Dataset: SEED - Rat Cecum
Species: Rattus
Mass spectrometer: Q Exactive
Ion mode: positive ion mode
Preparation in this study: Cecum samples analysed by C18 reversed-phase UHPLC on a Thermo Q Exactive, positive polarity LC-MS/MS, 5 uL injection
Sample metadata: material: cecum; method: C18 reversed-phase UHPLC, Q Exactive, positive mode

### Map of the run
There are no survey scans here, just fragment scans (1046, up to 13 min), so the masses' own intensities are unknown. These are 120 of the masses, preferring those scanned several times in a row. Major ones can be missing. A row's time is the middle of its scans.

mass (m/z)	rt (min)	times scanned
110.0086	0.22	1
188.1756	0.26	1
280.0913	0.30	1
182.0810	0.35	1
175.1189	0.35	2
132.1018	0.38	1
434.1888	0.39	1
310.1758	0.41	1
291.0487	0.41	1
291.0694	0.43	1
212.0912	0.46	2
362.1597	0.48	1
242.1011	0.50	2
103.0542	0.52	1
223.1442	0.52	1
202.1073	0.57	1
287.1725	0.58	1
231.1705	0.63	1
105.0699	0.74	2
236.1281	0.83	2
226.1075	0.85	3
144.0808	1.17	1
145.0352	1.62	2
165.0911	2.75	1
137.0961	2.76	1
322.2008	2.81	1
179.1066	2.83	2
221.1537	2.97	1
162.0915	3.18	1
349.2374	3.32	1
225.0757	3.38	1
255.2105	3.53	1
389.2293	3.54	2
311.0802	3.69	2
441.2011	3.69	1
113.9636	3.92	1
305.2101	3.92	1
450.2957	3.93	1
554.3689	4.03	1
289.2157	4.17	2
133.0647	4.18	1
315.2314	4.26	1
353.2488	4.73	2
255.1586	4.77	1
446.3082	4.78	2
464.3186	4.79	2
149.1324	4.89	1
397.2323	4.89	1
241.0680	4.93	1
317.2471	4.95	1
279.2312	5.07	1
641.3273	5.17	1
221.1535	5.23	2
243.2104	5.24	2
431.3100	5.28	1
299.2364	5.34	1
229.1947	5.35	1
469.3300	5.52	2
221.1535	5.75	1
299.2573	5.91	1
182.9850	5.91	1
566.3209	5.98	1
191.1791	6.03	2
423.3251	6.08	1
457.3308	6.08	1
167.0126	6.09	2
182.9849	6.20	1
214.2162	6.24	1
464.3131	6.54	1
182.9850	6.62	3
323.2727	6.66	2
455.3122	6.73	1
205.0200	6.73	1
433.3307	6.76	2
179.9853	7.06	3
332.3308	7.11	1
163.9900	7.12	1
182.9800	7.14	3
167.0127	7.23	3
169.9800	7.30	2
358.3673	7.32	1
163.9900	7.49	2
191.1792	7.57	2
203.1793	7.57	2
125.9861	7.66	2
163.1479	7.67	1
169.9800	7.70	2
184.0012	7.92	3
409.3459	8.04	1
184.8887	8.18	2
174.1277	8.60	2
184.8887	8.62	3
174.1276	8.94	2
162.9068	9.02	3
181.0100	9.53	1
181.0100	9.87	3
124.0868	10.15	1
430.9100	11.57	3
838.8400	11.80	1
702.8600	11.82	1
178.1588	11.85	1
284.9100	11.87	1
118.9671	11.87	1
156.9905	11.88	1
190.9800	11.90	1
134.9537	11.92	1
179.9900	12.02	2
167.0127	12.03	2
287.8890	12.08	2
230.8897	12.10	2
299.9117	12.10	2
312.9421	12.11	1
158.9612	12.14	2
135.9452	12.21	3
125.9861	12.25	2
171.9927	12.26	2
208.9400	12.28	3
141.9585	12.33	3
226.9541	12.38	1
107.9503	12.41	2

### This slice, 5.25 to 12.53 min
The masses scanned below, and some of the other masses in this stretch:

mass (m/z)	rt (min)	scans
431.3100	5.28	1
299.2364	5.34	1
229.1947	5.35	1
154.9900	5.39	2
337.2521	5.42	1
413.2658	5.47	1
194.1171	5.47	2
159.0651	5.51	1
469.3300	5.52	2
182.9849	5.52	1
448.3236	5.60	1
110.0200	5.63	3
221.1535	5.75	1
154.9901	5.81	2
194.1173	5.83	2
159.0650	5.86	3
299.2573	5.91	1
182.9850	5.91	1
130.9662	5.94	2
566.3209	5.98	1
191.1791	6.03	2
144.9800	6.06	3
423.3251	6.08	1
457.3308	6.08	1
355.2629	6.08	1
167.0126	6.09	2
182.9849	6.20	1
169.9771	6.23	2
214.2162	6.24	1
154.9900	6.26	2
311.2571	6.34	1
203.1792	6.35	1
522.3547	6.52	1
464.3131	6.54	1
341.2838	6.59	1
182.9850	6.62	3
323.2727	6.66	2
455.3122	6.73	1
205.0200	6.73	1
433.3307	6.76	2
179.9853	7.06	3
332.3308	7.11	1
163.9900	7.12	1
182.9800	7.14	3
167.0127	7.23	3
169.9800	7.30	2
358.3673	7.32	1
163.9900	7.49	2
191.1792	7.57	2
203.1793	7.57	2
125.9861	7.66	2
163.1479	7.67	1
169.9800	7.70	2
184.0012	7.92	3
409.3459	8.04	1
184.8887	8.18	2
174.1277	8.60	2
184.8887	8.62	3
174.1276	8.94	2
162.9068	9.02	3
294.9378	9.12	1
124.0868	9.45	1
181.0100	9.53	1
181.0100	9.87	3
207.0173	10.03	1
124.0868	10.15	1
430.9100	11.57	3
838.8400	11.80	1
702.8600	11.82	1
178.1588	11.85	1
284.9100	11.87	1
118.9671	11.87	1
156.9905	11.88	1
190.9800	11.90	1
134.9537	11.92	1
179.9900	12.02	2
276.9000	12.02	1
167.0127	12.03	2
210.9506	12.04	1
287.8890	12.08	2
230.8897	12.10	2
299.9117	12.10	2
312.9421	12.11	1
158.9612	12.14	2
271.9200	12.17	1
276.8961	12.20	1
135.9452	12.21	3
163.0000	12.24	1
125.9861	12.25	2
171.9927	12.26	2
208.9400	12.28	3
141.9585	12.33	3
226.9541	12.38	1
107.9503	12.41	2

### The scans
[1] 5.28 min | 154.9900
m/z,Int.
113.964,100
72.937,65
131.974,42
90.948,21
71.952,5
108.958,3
Reads as inorganic or metal-containing ion.

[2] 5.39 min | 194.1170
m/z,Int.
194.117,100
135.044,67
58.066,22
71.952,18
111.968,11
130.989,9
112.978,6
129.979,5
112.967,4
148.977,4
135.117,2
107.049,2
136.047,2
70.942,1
Likely formula C11H16NO2 ([M]+, ion C11H16NO2+).
Candidates for C11H16NO2 [M]+, with the chance of each:
- (4-carboxyphenyl)methyl-trimethylazanium, C[N+](C)(C)Cc1ccc(C(=O)O)cc1 48%
- (3-carboxyphenyl)methyl-trimethylazanium, C[N+](C)(C)Cc1cccc(C(=O)O)c1 3%
- something else 49%
Peaks:
- m/z 58.066 C3H8N+
- m/z 135.044 C8H7O2+ (C3H9N lost)
- m/z 194.117 precursor

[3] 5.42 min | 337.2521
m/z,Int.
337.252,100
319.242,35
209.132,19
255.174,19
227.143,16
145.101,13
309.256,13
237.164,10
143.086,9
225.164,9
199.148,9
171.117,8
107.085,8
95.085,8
Best ion formula, uncertain: C24H33O+. A better scan would help confirm this.
Peaks:
- m/z 95.085 C7H11+
- m/z 107.085 C8H11+
- m/z 143.086 C11H11+
- m/z 145.101 C11H13+
- m/z 171.117 C13H15+
- m/z 199.148 C15H19+
- m/z 209.132 C16H17+
- m/z 225.164 C17H21+
- m/z 227.143 C16H19O+
- m/z 237.164 C18H21+
- m/z 255.174 C18H23O+ (C6H10 lost)
- m/z 319.242 C24H31+ (H2O lost)
- m/z 337.252 precursor

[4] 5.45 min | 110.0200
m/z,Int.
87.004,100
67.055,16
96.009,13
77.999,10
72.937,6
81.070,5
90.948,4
Reads as inorganic or metal-containing ion. A better scan would help confirm this.

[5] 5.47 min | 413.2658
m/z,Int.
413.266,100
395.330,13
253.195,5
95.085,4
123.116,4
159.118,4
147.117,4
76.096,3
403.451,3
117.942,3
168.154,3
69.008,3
Likely formula C24H38O4 ([M+Na]+, ion C24H38NaO4+).

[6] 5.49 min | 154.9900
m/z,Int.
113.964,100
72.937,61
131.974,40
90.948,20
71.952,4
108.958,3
Reads as inorganic or metal-containing ion.

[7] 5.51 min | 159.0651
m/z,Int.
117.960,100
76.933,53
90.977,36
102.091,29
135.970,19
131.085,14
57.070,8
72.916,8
Reads as inorganic or metal-containing ion. A better scan would help confirm this.

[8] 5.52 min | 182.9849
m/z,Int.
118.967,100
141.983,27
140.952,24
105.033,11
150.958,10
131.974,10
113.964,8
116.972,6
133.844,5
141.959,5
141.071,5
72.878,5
Reads as inorganic or metal-containing ion.

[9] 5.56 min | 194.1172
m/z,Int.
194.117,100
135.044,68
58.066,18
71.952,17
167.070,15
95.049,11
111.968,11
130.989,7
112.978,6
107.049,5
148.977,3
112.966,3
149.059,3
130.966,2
Likely formula C11H16NO2 ([M]+, ion C11H16NO2+).
Candidates for C11H16NO2 [M]+, with the chance of each:
- (4-carboxyphenyl)methyl-trimethylazanium, C[N+](C)(C)Cc1ccc(C(=O)O)cc1 48%
- (3-carboxyphenyl)methyl-trimethylazanium, C[N+](C)(C)Cc1cccc(C(=O)O)c1 3%
- something else 49%
Peaks:
- m/z 58.066 C3H8N+
- m/z 95.049 C6H7O+ (C5H9NO lost)
- m/z 107.049 C7H7O+ (C4H9NO lost)
- m/z 135.044 C8H7O2+ (C3H9N lost)
- m/z 149.059 C9H9O2+ (C2H7N lost)
- m/z 194.117 precursor

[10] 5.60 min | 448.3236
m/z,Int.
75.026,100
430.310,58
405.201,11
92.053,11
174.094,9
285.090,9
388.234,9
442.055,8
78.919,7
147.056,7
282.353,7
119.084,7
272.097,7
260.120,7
Best ion formula, uncertain: C27H46NO2S+. This ion alone may not settle the call.
Peaks:
- m/z 75.026 C3H7S+
- m/z 92.053 C3H10NS+
- m/z 174.094 C8H16NOS+

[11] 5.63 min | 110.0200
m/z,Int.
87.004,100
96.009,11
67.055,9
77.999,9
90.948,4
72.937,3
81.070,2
Reads as inorganic or metal-containing ion. A better scan would help confirm this.

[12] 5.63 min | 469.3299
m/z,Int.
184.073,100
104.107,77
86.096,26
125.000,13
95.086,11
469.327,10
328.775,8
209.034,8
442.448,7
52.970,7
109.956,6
Fragments with one fitting formula: 104.107 C5H14NO+, 95.086 C7H11+, 86.096 C5H12N+. No formula scored well. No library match.

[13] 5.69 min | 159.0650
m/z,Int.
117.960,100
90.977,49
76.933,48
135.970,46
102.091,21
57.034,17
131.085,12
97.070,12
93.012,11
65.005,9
Reads as inorganic or metal-containing ion. A better scan would help confirm this.

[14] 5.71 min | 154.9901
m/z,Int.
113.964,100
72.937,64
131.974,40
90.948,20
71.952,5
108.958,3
Reads as inorganic or metal-containing ion.

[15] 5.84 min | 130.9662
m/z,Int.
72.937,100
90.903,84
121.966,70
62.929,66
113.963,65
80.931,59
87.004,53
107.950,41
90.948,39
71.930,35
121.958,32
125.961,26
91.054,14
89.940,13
Reads as inorganic or metal-containing ion.

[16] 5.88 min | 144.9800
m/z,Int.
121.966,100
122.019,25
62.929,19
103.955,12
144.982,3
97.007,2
Reads as inorganic or metal-containing ion.

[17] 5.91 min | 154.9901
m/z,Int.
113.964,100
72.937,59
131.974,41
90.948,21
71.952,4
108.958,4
Reads as inorganic or metal-containing ion.

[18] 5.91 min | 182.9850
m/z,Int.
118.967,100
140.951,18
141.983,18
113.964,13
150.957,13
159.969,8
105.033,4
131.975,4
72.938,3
Reads as inorganic or metal-containing ion.

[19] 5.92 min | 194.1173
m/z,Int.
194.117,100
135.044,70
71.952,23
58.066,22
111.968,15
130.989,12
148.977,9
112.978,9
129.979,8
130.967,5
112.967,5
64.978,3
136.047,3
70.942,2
Likely formula C11H16NO2 ([M]+, ion C11H16NO2+).
Candidates for C11H16NO2 [M]+, with the chance of each:
- (4-carboxyphenyl)methyl-trimethylazanium, C[N+](C)(C)Cc1ccc(C(=O)O)cc1 48%
- (3-carboxyphenyl)methyl-trimethylazanium, C[N+](C)(C)Cc1cccc(C(=O)O)c1 3%
- something else 49%
Peaks:
- m/z 58.066 C3H8N+
- m/z 135.044 C8H7O2+ (C3H9N lost)
- m/z 194.117 precursor

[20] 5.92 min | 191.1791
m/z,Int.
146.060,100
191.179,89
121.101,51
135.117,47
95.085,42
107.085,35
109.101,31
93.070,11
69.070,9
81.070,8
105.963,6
Composition C14H23+; not identified further.
Peaks:
- m/z 69.070 C5H9+
- m/z 81.070 C6H9+
- m/z 93.070 C7H9+ (C7H14 lost)
- m/z 95.085 C7H11+ (C7H12 lost)
- m/z 107.085 C8H11+ (C6H12 lost)
- m/z 109.101 C8H13+ (C6H10 lost)
- m/z 121.101 C9H13+ (C5H10 lost)
- m/z 135.117 C10H15+ (C4H8 lost)
- m/z 191.179 precursor

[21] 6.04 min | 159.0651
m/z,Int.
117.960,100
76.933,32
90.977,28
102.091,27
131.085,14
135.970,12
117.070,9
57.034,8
Reads as inorganic or metal-containing ion. A better scan would help confirm this.

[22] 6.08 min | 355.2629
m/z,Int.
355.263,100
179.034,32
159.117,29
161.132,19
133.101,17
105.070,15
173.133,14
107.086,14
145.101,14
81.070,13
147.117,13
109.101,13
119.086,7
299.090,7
Composition C24H35O2+; not identified further.
Peaks:
- m/z 81.070 C6H9+
- m/z 105.070 C8H9+
- m/z 107.086 C8H11+
- m/z 109.101 C8H13+
- m/z 119.086 C9H11+
- m/z 133.101 C10H13+
- m/z 145.101 C11H13+
- m/z 147.117 C11H15+
- m/z 159.117 C12H15+
- m/z 161.132 C12H17+
- m/z 173.133 C13H17+
- m/z 355.263 precursor

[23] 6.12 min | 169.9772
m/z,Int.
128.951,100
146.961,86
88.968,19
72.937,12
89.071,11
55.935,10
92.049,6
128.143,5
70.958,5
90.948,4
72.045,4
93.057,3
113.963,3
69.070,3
Reads as inorganic or metal-containing ion.

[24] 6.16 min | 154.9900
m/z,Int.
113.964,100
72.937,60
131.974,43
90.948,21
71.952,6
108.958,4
Reads as inorganic or metal-containing ion.

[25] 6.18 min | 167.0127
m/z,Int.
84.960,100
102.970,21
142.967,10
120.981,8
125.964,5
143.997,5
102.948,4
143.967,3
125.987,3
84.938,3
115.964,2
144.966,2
Reads as inorganic or metal-containing ion.

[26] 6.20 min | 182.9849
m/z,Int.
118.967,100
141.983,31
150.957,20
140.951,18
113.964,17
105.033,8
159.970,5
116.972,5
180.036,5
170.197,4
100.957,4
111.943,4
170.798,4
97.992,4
Reads as inorganic or metal-containing ion.

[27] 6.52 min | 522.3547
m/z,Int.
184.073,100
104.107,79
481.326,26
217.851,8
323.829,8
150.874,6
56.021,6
Lipid: LPC 18:1 (C26H52NO7P, [M+H]+). The chain is known only by its carbons and double bonds.
Peaks:
- m/z 104.107 C5H14NO+
- m/z 184.073 C5H15NO4P+

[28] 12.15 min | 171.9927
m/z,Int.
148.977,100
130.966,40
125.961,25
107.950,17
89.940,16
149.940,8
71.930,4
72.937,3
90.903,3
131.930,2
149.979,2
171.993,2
Reads as inorganic or metal-containing ion.

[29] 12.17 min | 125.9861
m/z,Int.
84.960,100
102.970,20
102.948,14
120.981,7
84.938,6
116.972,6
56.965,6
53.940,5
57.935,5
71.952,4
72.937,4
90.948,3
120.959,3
Reads as inorganic or metal-containing ion.

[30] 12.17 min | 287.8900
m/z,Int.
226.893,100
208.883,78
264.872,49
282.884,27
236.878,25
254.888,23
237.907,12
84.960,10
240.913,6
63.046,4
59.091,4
Reads as inorganic or metal-containing ion.

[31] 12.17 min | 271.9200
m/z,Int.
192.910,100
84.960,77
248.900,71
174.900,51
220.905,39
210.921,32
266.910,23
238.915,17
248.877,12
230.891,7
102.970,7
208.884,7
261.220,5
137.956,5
Reads as inorganic or metal-containing ion.

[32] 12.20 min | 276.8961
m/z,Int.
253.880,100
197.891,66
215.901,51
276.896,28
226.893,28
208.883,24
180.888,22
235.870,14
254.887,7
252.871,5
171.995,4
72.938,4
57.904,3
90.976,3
Reads as inorganic or metal-containing ion.

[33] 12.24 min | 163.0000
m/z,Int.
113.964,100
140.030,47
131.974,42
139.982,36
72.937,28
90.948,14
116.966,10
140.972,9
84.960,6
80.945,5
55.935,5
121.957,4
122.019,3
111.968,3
Reads as inorganic or metal-containing ion.

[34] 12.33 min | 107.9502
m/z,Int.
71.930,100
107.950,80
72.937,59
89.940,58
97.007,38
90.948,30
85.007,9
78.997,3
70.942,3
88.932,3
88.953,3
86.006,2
Reads as inorganic or metal-containing ion.

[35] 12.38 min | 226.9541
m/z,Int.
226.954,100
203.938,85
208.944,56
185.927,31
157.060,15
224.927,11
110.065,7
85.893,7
Reads as salt cluster ion.

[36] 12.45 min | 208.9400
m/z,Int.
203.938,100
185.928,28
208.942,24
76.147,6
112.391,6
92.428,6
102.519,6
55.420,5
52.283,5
Reads as inorganic or metal-containing ion. A better scan would help confirm this.

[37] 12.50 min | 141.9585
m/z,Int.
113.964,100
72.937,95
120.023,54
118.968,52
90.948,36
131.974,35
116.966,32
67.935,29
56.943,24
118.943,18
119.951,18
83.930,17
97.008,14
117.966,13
Reads as inorganic or metal-containing ion.

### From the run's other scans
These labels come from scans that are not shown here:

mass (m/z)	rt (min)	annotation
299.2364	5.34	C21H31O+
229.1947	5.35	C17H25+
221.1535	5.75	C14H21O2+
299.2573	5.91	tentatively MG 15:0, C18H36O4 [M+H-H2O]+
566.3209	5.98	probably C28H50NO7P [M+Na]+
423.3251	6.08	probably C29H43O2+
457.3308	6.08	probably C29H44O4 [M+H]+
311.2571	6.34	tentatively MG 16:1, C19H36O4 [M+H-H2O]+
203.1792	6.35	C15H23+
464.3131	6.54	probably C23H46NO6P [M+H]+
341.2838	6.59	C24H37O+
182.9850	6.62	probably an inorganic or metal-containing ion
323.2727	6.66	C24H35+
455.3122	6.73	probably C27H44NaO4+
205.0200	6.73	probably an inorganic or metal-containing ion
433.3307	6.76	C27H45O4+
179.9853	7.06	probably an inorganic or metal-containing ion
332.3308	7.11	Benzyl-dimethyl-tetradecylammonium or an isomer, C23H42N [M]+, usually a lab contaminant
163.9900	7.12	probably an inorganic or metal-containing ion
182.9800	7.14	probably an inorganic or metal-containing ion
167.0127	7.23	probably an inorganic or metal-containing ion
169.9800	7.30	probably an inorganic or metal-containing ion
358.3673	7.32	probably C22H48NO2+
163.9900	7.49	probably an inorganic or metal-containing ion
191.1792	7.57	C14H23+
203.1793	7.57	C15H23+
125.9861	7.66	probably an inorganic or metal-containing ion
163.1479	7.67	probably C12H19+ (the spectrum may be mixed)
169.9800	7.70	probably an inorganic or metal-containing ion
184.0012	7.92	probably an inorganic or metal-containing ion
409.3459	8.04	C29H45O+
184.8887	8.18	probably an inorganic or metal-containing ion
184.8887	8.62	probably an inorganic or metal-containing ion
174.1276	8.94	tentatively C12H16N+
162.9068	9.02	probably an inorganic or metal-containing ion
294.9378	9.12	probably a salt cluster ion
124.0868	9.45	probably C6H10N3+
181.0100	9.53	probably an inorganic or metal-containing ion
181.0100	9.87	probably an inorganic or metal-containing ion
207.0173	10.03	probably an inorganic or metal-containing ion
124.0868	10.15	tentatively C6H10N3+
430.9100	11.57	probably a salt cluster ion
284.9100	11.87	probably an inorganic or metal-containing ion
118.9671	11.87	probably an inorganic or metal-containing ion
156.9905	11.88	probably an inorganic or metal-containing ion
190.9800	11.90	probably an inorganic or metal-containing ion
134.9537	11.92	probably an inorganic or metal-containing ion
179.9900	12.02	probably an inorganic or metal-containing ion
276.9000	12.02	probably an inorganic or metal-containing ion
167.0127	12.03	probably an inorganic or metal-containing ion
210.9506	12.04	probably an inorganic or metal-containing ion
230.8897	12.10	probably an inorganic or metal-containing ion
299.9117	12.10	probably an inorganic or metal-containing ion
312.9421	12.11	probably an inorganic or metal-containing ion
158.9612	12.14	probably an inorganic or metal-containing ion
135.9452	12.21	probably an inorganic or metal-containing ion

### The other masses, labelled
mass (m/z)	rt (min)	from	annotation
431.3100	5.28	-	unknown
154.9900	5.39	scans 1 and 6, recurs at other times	probably an inorganic or metal-containing ion (perhaps background, or a peak's tail)
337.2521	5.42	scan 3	tentatively C24H33O+
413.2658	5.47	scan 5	probably C24H38O4 [M+Na]+
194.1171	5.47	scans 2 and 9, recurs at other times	probably C11H16NO2 [M]+ (perhaps background, or a peak's tail)
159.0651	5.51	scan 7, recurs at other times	probably an inorganic or metal-containing ion (perhaps background, or a peak's tail)
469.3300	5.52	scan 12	unknown
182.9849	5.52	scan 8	probably an inorganic or metal-containing ion
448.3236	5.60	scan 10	tentatively C27H46NO2S+
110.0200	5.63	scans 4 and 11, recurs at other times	probably an inorganic or metal-containing ion (perhaps background, or a peak's tail)
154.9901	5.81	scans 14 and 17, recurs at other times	probably an inorganic or metal-containing ion (perhaps background, or a peak's tail)
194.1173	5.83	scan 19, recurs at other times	probably C11H16NO2 [M]+ (perhaps background, or a peak's tail)
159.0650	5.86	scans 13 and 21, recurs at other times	probably an inorganic or metal-containing ion (perhaps background, or a peak's tail)
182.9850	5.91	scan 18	probably an inorganic or metal-containing ion
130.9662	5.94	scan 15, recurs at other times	probably an inorganic or metal-containing ion (perhaps background, or a peak's tail)
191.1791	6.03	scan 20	C14H23+
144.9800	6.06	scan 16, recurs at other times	probably an inorganic or metal-containing ion (perhaps background, or a peak's tail)
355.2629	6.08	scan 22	C24H35O2+
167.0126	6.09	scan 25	probably an inorganic or metal-containing ion
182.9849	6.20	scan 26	probably an inorganic or metal-containing ion
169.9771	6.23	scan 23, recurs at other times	probably an inorganic or metal-containing ion (perhaps background, or a peak's tail)
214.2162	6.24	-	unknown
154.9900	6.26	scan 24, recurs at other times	probably an inorganic or metal-containing ion (perhaps background, or a peak's tail)
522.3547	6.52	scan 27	LPC 18:1, C26H52NO7P [M+H]+
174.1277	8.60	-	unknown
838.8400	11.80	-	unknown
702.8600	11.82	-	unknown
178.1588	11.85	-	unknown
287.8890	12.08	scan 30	probably an inorganic or metal-containing ion
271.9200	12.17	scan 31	probably an inorganic or metal-containing ion
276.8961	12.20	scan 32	probably an inorganic or metal-containing ion
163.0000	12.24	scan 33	probably an inorganic or metal-containing ion
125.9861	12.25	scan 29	probably an inorganic or metal-containing ion
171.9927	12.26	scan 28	probably an inorganic or metal-containing ion
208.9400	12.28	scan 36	probably an inorganic or metal-containing ion
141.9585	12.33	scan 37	probably an inorganic or metal-containing ion
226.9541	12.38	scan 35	probably a salt cluster ion
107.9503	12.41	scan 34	probably an inorganic or metal-containing ion